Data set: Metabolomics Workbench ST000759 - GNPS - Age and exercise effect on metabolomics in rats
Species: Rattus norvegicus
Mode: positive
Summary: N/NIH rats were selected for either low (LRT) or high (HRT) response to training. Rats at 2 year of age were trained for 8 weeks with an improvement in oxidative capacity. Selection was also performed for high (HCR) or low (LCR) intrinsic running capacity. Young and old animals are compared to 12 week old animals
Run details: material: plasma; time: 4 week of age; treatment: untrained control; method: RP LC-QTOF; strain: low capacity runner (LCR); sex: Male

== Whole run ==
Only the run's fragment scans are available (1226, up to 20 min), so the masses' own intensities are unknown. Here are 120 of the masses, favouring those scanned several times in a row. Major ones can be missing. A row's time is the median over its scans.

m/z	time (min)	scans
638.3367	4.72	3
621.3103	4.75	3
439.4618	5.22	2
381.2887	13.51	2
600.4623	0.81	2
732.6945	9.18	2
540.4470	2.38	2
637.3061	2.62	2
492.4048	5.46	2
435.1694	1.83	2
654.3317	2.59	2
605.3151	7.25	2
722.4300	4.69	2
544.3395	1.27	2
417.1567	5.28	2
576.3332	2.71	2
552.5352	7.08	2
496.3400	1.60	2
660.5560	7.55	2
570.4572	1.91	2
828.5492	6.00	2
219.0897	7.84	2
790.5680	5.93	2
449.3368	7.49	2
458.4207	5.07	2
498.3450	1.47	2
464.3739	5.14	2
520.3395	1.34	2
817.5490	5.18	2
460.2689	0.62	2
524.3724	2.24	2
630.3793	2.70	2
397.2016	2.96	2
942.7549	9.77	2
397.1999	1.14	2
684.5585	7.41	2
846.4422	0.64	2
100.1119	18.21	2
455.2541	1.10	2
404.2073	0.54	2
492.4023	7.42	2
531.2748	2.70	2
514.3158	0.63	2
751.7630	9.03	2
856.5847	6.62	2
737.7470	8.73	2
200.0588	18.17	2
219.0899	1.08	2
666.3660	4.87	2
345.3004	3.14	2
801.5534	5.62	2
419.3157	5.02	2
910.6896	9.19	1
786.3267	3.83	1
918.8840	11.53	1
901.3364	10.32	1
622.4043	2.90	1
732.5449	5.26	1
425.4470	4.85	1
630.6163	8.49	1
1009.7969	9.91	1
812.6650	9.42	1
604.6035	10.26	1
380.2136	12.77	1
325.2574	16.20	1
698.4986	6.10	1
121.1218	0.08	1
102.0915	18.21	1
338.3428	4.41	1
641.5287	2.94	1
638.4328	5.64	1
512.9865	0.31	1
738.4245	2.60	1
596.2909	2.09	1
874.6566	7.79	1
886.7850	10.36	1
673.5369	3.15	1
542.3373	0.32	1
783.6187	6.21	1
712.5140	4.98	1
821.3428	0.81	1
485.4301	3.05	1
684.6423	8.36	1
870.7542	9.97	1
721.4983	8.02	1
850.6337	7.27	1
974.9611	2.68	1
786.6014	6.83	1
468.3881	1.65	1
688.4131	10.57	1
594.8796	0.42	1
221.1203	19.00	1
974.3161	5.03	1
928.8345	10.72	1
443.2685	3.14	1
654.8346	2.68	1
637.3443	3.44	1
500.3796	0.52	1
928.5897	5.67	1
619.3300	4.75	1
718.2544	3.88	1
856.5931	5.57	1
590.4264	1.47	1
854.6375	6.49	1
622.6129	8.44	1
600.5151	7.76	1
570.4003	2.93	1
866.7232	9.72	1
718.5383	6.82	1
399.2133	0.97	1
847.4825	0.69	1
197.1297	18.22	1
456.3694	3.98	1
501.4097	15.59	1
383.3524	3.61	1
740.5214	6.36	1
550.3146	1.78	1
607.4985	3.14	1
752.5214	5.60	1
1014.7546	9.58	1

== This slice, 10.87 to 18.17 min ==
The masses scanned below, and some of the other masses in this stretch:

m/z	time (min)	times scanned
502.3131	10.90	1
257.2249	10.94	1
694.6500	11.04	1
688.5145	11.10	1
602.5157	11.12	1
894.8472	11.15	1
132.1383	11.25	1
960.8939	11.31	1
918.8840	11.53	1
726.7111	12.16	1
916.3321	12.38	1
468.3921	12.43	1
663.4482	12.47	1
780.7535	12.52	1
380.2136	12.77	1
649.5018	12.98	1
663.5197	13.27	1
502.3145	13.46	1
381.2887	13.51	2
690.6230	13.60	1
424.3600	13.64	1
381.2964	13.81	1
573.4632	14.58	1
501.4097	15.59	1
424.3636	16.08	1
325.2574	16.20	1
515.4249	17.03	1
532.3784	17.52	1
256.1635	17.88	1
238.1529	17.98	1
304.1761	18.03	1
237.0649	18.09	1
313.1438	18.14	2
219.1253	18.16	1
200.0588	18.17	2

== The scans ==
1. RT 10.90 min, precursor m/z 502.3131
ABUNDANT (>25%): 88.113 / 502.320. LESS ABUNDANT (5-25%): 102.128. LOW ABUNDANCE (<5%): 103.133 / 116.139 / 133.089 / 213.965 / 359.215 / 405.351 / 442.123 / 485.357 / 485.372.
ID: By mass alone: 102.128 C6H16N+, 88.113 C5H14N+.

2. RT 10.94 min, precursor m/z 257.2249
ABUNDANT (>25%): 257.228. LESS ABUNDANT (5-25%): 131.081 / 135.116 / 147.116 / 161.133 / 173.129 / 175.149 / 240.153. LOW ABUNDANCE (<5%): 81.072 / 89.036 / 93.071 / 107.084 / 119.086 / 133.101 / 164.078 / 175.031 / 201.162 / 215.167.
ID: Losses from the precursor: C4H8 to 201.162. By mass alone: 161.133 C12H17+, 133.101 C10H13+, 119.086 C9H11+, 93.071 C7H9+.

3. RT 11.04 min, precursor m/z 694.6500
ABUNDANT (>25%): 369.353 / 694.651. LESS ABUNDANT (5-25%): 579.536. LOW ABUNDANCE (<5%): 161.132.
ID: Tentative composition C47H84NO2+. Likely class: Steroids and steroid derivatives.
Peaks: 369.353 C27H45+; 694.651 precursor

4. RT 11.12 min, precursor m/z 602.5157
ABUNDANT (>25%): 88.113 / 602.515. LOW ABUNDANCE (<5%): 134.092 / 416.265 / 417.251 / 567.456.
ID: By mass alone: 88.113 C5H14N+. Candidate ion formulas, none certain: C38H68NO4+ 0.27.

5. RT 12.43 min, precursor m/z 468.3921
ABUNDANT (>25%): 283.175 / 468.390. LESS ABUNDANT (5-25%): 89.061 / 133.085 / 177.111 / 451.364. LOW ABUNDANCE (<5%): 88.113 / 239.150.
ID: [M+NH4]+ of C24H50O7; a weak lead is Hexaethylene glycol monododecyl ether, CCCCCCCCCCCCOCCOCCOCCOCCOCCOCCO or something close to it. Likely class: Organooxygen compounds.
Peaks: 283.175 C12H27O7+; 451.364 C24H51O7+ loss of NH3; 468.390 precursor
Possible structures for C24H50O7 [M+NH4]+ (probability): Hexaethylene glycol monododecyl ether, CCCCCCCCCCCCOCCOCCOCCOCCOCCOCCO (0.27); CCCCCCCCCCC(C)OCCOCCOCCOCCOCCOCCO (in silico) (0.04); CCCCCCCC(CCCC)OCCOCCOCCOCCOCCOCCO (0.03); other (0.66)

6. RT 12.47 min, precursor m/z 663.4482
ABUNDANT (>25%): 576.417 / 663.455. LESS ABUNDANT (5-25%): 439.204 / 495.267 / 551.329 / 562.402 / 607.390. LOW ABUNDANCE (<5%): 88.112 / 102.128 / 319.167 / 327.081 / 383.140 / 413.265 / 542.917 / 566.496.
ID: Losses from the precursor: C4H8 to 607.390. By mass alone: 102.128 C6H16N+, 88.112 C5H14N+.

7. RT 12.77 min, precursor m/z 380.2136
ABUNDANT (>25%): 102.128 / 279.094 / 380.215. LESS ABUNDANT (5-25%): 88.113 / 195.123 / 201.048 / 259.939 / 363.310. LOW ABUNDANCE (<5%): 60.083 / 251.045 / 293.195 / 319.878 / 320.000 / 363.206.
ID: By mass alone: 102.128 C6H16N+, 88.113 C5H14N+.

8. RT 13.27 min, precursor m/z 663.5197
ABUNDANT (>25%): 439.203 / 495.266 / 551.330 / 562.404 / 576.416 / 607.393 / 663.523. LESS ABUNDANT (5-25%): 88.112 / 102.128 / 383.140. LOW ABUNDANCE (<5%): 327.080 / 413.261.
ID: By mass alone: 102.128 C6H16N+, 88.112 C5H14N+.

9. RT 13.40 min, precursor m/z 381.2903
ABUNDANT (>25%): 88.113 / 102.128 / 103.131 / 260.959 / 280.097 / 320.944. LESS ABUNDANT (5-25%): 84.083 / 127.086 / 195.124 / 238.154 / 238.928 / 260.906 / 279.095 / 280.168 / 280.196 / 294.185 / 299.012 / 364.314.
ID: By mass alone: 102.128 C6H16N+, 88.113 C5H14N+.

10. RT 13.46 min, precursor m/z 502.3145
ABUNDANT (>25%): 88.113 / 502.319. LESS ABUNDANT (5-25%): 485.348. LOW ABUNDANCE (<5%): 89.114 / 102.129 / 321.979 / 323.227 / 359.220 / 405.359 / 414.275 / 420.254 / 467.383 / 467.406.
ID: By mass alone: 102.129 C6H16N+, 88.113 C5H14N+. Candidate ion formulas, none certain: C29H44NO6+ 0.12.

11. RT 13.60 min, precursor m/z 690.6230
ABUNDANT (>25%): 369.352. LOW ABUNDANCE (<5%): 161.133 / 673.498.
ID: Likely the lipid CE 20:4 (C47H76O2, [M+NH4]+).
Peaks: 369.352 C27H45+

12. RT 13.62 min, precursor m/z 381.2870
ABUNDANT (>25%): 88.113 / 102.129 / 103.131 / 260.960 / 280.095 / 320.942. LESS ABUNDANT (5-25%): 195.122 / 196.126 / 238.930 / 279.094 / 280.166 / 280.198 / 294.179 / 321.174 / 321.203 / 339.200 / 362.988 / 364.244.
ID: By mass alone: 102.129 C6H16N+, 88.113 C5H14N+.

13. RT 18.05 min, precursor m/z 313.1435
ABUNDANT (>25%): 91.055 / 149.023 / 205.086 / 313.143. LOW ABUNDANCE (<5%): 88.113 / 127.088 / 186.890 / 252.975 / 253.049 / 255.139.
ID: [M+H]+ of C19H20O4; probably Benzyl butyl phthalate, CCCCOC(=O)c1ccccc1C(=O)OCc1ccccc1 or a near isomer.
Peaks: 91.055 C7H7+; 149.023 C8H5O3+; 205.086 C12H13O3+; 313.143 precursor
Possible structures for C19H20O4 [M+H]+ (probability): Benzyl butyl phthalate, CCCCOC(=O)c1ccccc1C(=O)OCc1ccccc1 (0.45); other (0.55)

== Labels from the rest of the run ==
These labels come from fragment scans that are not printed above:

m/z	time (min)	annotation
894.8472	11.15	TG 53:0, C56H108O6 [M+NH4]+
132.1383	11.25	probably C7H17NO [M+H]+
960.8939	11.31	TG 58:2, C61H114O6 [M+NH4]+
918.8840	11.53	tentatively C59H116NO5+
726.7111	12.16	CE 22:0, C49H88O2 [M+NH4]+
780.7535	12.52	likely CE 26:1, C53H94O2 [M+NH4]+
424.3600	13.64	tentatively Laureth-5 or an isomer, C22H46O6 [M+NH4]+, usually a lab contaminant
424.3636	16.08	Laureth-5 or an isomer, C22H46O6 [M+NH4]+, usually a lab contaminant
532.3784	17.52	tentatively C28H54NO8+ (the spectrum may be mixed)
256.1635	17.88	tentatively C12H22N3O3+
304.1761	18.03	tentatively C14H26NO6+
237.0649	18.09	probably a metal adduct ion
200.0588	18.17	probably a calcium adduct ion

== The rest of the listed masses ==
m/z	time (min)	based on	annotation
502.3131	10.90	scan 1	unknown
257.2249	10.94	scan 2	unknown
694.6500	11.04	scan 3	tentatively C47H84NO2+
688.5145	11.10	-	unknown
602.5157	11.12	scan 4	unknown
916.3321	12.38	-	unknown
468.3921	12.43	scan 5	tentatively Hexaethylene glycol monododecyl ether or an isomer, C24H50O7 [M+NH4]+, usually a lab contaminant
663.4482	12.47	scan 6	unknown
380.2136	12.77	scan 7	unknown
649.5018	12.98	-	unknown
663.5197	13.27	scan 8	unknown
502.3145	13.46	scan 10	unknown
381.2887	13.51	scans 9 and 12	unknown
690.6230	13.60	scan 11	likely CE 20:4, C47H76O2 [M+NH4]+
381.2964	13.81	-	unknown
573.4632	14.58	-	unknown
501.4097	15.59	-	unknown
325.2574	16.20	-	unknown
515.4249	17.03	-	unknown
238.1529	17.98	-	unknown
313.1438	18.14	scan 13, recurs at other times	likely Benzyl butyl phthalate or an isomer, C19H20O4 [M+H]+, usually a lab contaminant (perhaps background, or a peak's tail)
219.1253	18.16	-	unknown